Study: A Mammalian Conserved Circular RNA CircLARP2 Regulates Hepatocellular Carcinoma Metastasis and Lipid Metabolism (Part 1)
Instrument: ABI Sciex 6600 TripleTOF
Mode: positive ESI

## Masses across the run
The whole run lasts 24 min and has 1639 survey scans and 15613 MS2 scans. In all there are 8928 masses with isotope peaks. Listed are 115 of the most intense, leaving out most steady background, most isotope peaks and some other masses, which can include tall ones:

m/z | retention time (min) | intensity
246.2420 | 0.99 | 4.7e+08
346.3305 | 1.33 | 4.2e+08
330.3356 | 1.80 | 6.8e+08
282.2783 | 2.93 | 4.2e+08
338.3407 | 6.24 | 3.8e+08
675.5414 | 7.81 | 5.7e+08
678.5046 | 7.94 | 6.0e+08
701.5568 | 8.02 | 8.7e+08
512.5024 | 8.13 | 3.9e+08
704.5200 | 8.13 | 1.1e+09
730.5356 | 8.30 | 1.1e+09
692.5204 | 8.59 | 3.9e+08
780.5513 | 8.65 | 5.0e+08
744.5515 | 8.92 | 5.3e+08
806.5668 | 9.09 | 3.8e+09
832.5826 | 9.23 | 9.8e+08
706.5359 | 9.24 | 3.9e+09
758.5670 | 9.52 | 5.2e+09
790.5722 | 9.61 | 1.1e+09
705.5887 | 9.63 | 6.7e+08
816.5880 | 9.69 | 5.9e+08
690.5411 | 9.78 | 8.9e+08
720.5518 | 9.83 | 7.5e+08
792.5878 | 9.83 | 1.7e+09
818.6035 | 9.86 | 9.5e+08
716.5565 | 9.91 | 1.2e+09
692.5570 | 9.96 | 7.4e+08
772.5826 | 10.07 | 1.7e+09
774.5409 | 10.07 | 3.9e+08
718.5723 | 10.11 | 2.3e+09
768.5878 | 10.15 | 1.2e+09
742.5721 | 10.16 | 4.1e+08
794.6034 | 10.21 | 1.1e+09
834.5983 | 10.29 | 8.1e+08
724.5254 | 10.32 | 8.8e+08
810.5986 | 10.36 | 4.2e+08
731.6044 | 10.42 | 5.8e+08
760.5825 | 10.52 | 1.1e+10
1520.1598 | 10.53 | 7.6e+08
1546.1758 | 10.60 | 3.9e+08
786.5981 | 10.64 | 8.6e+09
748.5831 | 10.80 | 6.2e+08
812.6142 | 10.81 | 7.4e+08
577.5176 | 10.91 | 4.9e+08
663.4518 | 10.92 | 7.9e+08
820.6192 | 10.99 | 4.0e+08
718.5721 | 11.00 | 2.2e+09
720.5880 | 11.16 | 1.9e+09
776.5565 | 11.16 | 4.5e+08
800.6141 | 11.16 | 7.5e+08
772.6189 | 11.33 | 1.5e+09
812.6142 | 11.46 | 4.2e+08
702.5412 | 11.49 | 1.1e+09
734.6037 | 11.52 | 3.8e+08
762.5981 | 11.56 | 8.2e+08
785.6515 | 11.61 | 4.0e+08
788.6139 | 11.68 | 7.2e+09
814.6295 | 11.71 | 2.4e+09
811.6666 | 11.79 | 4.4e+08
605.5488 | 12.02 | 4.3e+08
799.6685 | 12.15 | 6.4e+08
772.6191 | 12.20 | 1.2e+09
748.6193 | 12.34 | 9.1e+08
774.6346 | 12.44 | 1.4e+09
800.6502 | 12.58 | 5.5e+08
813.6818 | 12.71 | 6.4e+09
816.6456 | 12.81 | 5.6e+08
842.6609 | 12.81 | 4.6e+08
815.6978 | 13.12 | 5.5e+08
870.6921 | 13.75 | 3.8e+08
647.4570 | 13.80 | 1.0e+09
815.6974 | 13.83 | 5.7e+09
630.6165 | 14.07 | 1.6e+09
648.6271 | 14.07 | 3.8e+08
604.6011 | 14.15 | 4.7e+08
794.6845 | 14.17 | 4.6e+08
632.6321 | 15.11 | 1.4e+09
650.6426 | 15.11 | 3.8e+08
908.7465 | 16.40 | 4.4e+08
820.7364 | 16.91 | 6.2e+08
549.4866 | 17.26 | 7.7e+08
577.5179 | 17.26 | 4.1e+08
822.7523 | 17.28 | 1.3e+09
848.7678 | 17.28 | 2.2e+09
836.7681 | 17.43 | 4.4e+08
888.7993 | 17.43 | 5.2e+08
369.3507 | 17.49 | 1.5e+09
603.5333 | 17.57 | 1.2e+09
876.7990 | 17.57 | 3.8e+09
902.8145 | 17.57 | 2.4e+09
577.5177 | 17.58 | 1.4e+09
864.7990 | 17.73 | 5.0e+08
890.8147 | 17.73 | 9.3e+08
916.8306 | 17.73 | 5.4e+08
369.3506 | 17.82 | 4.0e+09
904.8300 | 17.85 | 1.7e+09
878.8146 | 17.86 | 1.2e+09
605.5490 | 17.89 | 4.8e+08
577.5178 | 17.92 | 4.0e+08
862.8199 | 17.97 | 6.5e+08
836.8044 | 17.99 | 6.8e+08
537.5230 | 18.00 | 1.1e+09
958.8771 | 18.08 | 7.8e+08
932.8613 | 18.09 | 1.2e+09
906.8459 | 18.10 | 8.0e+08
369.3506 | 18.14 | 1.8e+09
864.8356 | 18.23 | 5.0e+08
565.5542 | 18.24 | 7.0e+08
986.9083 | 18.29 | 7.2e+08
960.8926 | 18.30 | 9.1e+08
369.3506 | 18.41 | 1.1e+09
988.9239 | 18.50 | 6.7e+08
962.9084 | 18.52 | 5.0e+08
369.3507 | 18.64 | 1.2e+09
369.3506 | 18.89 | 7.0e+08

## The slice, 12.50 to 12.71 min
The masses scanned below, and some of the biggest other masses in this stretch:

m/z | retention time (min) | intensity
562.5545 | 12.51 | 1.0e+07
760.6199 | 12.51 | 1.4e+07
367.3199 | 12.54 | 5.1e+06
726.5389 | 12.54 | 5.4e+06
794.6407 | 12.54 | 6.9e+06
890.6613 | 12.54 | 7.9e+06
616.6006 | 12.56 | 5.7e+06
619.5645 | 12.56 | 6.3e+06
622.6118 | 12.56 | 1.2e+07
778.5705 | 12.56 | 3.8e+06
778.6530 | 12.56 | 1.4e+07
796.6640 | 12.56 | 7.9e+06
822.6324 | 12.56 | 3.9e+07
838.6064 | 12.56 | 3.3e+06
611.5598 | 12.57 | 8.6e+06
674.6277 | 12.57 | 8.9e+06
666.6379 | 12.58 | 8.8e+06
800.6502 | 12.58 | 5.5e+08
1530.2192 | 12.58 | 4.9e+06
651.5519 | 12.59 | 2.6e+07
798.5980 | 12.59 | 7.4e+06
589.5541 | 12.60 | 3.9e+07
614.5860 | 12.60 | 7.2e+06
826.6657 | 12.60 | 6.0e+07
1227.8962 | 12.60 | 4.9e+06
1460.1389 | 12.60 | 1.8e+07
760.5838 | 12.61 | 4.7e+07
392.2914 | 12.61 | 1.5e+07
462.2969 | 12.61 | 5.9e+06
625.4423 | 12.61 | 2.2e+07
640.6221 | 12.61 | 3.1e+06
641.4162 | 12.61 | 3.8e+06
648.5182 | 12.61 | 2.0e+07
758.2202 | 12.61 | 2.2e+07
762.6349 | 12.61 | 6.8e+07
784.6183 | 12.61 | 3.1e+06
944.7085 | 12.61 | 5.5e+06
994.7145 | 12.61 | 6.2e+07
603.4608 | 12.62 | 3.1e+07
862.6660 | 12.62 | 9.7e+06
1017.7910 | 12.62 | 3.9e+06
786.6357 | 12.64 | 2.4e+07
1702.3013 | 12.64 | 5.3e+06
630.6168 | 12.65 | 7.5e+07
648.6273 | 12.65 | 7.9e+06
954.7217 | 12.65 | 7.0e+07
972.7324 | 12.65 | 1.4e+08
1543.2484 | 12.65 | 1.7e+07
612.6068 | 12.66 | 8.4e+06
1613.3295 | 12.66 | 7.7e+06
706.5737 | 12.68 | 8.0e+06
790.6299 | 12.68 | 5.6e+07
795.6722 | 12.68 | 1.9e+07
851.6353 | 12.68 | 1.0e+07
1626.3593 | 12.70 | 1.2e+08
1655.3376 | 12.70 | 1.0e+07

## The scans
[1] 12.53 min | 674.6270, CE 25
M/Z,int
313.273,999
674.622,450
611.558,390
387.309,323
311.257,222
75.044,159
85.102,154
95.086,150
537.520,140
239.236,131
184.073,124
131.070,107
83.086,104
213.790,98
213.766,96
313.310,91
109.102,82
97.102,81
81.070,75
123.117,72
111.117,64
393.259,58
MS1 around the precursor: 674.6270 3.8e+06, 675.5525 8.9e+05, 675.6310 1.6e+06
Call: By mass alone: 131.070 C6H11O3+, 123.117 C9H15+, 111.117 C8H15+, 109.102 C8H13+, 97.102 C7H13+, 95.086 C7H11+, 85.102 C6H13+, 83.086 C6H11+, 81.070 C6H9+, 75.044 C3H7O2+.

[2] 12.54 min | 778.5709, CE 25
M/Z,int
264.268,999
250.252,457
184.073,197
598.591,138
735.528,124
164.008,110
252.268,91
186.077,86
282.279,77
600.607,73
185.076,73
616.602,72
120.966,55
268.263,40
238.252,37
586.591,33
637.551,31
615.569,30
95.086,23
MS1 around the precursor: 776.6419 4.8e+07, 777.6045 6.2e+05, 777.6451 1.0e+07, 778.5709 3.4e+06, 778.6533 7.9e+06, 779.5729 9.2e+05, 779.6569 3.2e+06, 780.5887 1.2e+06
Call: Probably PE O-38:3, C43H82NO7P, as [M+Na]+. This ion alone may not settle the call. The spectrum may be mixed.
Peak assignments: 282.279 = C18H36NO+; 268.263 = C17H34NO+; 264.268 = C18H34N+; 252.268 = C17H34N+; 250.252 = C17H32N+; 164.008 = C2H8NNaO4P+

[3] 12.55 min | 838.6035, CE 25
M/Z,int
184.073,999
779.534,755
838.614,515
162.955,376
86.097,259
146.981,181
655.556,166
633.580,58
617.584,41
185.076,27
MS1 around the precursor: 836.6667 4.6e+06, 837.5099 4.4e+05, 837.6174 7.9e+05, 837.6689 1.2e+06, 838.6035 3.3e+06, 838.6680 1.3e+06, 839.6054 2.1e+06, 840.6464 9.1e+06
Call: Neutral losses: C3H9N to 779.534. By mass alone: 86.097 C5H12N+.

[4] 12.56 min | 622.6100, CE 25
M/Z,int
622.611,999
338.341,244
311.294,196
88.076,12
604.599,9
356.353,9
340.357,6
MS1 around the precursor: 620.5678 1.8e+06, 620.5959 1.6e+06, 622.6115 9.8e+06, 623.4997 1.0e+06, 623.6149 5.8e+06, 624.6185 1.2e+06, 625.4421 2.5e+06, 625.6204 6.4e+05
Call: Composition C40H80NO3+; not identified further.

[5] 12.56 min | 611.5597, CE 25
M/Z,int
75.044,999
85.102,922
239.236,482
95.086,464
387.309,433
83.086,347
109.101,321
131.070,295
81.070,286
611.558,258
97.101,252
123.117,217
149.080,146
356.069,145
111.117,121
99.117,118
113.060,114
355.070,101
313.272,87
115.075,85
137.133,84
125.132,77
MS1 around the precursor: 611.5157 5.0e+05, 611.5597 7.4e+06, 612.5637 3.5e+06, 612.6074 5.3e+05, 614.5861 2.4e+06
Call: Ion formula probably C38H75O5+.
Peak assignments: 611.558 = C38H75O5+ (precursor); 239.236 = C16H31O+; 149.080 = C6H13O4+; 137.133 = C10H17+; 131.070 = C6H11O3+; 125.132 = C9H17+; 123.117 = C9H15+; 115.075 = C6H11O2+; 113.060 = C6H9O2+; 111.117 = C8H15+; 109.101 = C8H13+; 99.117 = C7H15+; 97.101 = C7H13+; 95.086 = C7H11+; 85.102 = C6H13+; 83.086 = C6H11+; 81.070 = C6H9+; 75.044 = C3H7O2+

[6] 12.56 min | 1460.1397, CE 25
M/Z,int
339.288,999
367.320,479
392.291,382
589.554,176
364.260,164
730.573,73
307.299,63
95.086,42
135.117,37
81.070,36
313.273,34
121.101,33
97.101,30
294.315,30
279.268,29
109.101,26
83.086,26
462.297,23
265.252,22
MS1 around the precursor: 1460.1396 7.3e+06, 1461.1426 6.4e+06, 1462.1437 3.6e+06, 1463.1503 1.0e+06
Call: Composition C82H161N2O14P2+; not identified further. This ion alone may not settle the call.

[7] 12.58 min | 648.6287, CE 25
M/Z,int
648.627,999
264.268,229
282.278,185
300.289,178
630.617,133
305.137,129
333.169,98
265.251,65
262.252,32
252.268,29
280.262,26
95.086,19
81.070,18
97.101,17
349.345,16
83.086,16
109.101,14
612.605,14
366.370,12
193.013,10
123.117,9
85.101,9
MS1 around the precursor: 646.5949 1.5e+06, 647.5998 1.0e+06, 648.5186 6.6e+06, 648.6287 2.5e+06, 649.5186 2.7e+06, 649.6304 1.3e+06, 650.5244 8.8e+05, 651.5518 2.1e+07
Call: Probably Cer 42:1;O3, C42H83NO4, as [M+H-H2O]+. The spectrum may be mixed.
Peak assignments: 648.627 = C42H82NO3+ (precursor); 630.617 = C42H80NO2+ loss of H2O; 300.289 = C18H38NO2+; 282.278 = C18H36NO+; 264.268 = C18H34N+; 262.252 = C18H32N+; 252.268 = C17H34N+; 109.101 = C8H13+; 97.101 = C7H13+; 95.086 = C7H11+; 83.086 = C6H11+; 81.070 = C6H9+

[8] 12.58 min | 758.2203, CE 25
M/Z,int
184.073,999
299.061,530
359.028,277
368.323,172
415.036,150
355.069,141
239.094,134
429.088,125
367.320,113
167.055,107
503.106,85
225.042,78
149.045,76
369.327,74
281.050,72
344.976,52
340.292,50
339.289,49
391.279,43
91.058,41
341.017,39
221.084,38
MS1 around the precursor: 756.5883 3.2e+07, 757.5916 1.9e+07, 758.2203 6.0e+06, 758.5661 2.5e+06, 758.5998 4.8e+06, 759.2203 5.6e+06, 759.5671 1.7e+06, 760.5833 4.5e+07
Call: Reads as siloxane background ion. The spectrum may be mixed.

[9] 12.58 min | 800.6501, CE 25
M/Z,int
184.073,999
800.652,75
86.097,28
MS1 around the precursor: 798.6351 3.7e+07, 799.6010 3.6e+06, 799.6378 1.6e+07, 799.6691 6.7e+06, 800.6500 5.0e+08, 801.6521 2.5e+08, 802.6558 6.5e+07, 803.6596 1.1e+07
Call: Probably PC O-38:2, C46H90NO7P, as [M+H]+.
Peak assignments: 800.652 = C46H91NO7P+ (precursor); 184.073 = C5H15NO4P+

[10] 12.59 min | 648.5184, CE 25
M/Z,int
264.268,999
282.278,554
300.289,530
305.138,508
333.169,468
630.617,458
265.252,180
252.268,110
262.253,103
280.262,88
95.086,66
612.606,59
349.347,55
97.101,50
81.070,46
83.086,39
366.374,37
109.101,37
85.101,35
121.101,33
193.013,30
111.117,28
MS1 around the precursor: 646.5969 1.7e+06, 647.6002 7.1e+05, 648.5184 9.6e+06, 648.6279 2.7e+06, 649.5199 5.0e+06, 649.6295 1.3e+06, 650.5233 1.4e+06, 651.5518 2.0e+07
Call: Ion formula probably C39H70NO6+.
Peak assignments: 349.347 = C24H45O+; 333.169 = C19H25O5+; 305.138 = C17H21O5+; 300.289 = C18H38NO2+; 282.278 = C18H36NO+; 265.252 = C18H33O+; 264.268 = C18H34N+; 262.253 = C18H32N+; 252.268 = C17H34N+; 97.101 = C7H13+; 95.086 = C7H11+; 81.070 = C6H9+

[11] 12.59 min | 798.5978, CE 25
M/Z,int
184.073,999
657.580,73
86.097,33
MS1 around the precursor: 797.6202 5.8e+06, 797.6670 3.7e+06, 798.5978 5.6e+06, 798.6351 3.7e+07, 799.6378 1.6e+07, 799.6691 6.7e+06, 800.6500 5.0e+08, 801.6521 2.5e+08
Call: Composition C45H85NO8P+; not identified further.
Peak assignments: 657.580 = C43H77O4+; 184.073 = C5H15NO4P+

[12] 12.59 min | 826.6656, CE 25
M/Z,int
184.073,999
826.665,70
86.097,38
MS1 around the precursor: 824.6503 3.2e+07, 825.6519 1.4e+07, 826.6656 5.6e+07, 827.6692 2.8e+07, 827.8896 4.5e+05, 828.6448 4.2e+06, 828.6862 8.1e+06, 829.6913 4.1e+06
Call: Lipid: PC O-40:3 (C48H92NO7P, [M+H]+). Only the total of carbons and double bonds is known.
Peak assignments: 826.665 = C48H93NO7P+ (precursor); 184.073 = C5H15NO4P+

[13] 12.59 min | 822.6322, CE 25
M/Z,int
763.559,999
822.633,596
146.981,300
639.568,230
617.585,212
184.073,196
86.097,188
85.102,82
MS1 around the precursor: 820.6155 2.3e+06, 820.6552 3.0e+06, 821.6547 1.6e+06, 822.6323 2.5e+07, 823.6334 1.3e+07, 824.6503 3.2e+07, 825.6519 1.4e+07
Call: A weak lead: PC O-38:2, C46H90NO7P, [M+Na]+.
Peak assignments: 822.633 = C46H90NNaO7P+ (precursor); 763.559 = C43H81NaO7P+ loss of C3H9N; 639.568 = C41H76NaO3+; 617.585 = C39H78NaO3+; 146.981 = C2H5NaO4P+; 86.097 = C5H12N+; 85.102 = C6H13+

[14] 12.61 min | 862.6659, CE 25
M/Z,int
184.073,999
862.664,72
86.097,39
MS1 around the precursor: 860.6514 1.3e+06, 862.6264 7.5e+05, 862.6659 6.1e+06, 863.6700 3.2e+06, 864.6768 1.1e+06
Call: Ion formula probably C51H93NO7P+.
Peak assignments: 862.664 = C51H93NO7P+ (precursor); 184.073 = C5H15NO4P+

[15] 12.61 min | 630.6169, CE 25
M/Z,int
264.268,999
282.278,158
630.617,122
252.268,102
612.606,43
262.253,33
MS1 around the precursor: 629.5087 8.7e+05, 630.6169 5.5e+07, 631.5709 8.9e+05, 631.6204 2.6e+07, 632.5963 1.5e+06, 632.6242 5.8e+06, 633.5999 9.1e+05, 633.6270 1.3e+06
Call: Composition C42H80NO2+; not identified further. Class: Sphingolipids.
Peak assignments: 630.617 = C42H80NO2+ (precursor); 612.606 = C42H78NO+ loss of H2O; 282.278 = C18H36NO+; 264.268 = C18H34N+; 252.268 = C17H34N+

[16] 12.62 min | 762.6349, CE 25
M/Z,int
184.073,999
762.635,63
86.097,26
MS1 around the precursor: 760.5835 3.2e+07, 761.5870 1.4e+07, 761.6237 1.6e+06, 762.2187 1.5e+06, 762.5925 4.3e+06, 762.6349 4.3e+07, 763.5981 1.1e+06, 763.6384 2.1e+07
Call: Composition C43H89NO7P+; not identified further.
Peak assignments: 762.635 = C43H89NO7P+ (precursor); 184.073 = C5H15NO4P+

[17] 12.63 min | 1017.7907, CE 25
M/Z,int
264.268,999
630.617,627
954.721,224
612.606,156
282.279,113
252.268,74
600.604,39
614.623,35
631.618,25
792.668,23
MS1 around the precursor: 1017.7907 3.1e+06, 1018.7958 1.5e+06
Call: [M+NH4]+ of Hex2Cer 44:2;O2, C56H105NO13.
Peak assignments: 630.617 = C42H80NO2+; 282.279 = C18H36NO+; 264.268 = C18H34N+; 252.268 = C17H34N+

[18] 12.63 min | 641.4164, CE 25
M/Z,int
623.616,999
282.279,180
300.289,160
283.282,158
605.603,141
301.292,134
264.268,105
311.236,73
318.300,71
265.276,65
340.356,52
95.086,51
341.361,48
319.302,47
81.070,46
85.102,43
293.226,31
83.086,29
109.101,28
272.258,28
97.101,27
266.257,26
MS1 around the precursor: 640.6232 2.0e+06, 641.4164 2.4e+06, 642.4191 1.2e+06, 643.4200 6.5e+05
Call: Composition C37H62KO6+; not identified further. This ion alone may not settle the call. Much of the strong signal is not assigned to this ion.

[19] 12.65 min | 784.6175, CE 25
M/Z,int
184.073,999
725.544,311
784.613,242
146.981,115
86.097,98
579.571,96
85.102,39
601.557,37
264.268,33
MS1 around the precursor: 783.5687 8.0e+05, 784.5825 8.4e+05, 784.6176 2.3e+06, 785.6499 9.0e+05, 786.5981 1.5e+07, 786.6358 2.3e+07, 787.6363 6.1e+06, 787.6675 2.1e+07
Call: Composition C43H88NNaO7P+; not identified further. This ion alone may not settle the call.
Peak assignments: 784.613 = C43H88NNaO7P+ (precursor); 725.544 = C40H79NaO7P+ loss of C3H9N; 579.571 = C38H75O3+; 146.981 = C2H5NaO4P+; 86.097 = C5H12N+

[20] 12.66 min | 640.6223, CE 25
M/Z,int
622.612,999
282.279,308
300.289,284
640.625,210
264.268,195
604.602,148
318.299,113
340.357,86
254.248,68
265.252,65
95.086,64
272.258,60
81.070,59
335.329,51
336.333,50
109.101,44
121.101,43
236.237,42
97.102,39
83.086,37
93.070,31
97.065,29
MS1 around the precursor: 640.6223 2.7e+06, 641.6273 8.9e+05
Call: Ion C40H82NO4+, likely [M+H]+ of C40H81NO4; structure open. Class: Sphingolipids.
Peak assignments: 640.625 = C40H82NO4+ (precursor); 622.612 = C40H80NO3+ loss of H2O; 604.602 = C40H78NO2+ loss of 2 H2O; 340.357 = C22H46NO+; 300.289 = C18H38NO2+; 282.279 = C18H36NO+; 272.258 = C16H34NO2+; 265.252 = C18H33O+; 264.268 = C18H34N+; 254.248 = C16H32NO+; 236.237 = C16H30N+; 121.101 = C9H13+; 109.101 = C8H13+; 95.086 = C7H11+; 81.070 = C6H9+

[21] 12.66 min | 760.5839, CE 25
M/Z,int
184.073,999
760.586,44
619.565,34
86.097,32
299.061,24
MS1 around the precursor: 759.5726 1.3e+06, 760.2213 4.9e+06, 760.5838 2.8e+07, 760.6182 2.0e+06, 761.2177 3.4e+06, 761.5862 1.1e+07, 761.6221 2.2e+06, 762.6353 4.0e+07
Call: PC 34:1, C42H82NO8P, [M+H]+; phosphatidylcholine by its class-specific fragments.
Peak assignments: 760.586 = C42H83NO8P+ (precursor); 184.073 = C5H15NO4P+

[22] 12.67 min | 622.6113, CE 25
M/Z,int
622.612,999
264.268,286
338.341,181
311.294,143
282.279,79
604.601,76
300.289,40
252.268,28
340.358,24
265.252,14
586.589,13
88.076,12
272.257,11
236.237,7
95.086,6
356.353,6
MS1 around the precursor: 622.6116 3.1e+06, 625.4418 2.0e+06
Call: Lipid: Cer 18:1;O2/22:0 (C40H79NO3, [M+H]+).
Peak assignments: 622.612 = C40H80NO3+ (precursor); 340.358 = C22H46NO+; 338.341 = C22H44NO+; 311.294 = C20H39O2+; 300.289 = C18H38NO2+; 282.279 = C18H36NO+; 264.268 = C18H34N+; 252.268 = C17H34N+; 88.076 = C4H10NO+

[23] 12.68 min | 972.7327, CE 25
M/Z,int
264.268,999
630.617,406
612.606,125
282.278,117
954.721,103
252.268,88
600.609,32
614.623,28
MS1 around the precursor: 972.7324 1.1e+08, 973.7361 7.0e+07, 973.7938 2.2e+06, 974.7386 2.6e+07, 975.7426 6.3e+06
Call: Ion C54H102NO13+, likely [M+H]+ of C54H101NO13; structure open.
Peak assignments: 954.721 = C54H100NO12+ loss of H2O; 630.617 = C42H80NO2+; 612.606 = C42H78NO+; 282.278 = C18H36NO+; 264.268 = C18H34N+; 252.268 = C17H34N+

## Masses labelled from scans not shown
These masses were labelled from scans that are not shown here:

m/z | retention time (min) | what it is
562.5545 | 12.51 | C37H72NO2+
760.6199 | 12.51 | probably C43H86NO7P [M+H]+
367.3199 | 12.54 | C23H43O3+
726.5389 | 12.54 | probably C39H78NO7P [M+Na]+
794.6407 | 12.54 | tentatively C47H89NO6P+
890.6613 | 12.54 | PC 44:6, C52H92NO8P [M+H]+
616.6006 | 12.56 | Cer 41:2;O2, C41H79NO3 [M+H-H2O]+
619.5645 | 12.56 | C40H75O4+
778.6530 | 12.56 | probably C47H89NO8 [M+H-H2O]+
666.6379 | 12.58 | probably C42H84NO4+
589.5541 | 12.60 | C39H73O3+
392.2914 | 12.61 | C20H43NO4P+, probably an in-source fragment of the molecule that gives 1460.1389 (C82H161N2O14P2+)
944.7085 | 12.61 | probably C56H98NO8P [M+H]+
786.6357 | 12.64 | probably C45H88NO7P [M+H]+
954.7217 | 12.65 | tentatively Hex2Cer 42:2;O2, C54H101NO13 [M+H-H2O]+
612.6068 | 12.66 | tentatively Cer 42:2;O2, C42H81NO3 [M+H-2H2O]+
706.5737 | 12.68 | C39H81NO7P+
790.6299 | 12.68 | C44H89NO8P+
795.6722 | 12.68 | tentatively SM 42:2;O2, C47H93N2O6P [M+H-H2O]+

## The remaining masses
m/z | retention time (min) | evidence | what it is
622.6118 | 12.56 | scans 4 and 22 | Cer 18:1;O2/22:0, C40H79NO3 [M+H]+
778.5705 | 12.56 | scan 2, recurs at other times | likely PE O-38:3, C43H82NO7P [M+Na]+ (the spectrum may be mixed) (perhaps background, or a peak's tail)
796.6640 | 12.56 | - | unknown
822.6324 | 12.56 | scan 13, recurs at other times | tentatively PC O-38:2, C46H90NO7P [M+Na]+ (perhaps background, or a peak's tail)
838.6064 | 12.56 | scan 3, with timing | probably [M+K]+ of the molecule that gives 800.6502 (likely PC O-38:2)
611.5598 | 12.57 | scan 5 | tentatively C38H75O5+
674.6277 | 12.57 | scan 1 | unknown
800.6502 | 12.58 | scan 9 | likely PC O-38:2, C46H90NO7P [M+H]+
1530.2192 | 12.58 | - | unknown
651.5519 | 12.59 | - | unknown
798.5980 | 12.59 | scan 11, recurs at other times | C45H85NO8P+ (perhaps background, or a peak's tail)
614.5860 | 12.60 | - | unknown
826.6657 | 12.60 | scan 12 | PC O-40:3, C48H92NO7P [M+H]+
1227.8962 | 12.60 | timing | probably [2M+Na]+ of the molecule that gives 641.4162 (C37H62O6)
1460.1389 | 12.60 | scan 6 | probably C82H161N2O14P2+
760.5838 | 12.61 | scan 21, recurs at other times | PC 34:1, C42H82NO8P [M+H]+ (perhaps background, or a peak's tail)
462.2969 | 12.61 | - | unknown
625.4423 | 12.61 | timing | probably [M+Na]+ of the molecule that gives 641.4162 (C37H62O6)
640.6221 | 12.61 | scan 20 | probably C40H81NO4 [M+H]+
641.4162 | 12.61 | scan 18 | probably C37H62KO6+ (the spectrum may be mixed), which with 603.4608, 625.4423 and 1227.8962 fits [M+K]+ of C37H62O6
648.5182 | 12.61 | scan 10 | tentatively C39H70NO6+
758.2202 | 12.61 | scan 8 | probably a siloxane background ion
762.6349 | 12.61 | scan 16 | C43H89NO7P+
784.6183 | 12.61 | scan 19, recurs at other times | probably C43H88NNaO7P+ (perhaps background, or a peak's tail)
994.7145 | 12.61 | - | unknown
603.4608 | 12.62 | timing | probably [M+H]+ of the molecule that gives 641.4162 (C37H62O6)
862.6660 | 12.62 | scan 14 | tentatively C51H93NO7P+
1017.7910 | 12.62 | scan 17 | Hex2Cer 44:2;O2, C56H105NO13 [M+NH4]+
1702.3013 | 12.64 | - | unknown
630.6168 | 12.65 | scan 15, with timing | probably [M+H-H2O]+ of the molecule that gives 612.6068 (tentatively Cer 42:2;O2)
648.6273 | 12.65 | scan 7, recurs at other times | likely Cer 42:1;O3, C42H83NO4 [M+H-H2O]+ (the spectrum may be mixed) (perhaps background, or a peak's tail)
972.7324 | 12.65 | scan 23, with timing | probably [M+H]+ of the molecule that gives 954.7217 (tentatively Hex2Cer 42:2;O2)
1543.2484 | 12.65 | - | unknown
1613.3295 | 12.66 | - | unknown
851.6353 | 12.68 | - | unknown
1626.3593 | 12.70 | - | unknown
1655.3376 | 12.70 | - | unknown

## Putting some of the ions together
- At 12.58 min, 2 masses probably come from one molecule, likely PC O-38:2 (C46H90NO7P): 800.6502 [M+H]+ and 838.6064 [M+K]+.
- At 12.61 min, 4 masses probably come from one molecule, C37H62O6: 641.4162 [M+K]+, 603.4608 [M+H]+, 625.4423 [M+Na]+ and 1227.8962 [2M+Na]+.
- At 12.65 min, 2 masses probably come from one molecule, tentatively Hex2Cer 42:2;O2 (C54H101NO13): 954.7217 [M+H-H2O]+ and 972.7324 [M+H]+.
- At 12.66 min, 2 masses probably come from one molecule, tentatively Cer 42:2;O2 (C42H81NO3): 612.6068 [M+H-2H2O]+ and 630.6168 [M+H-H2O]+.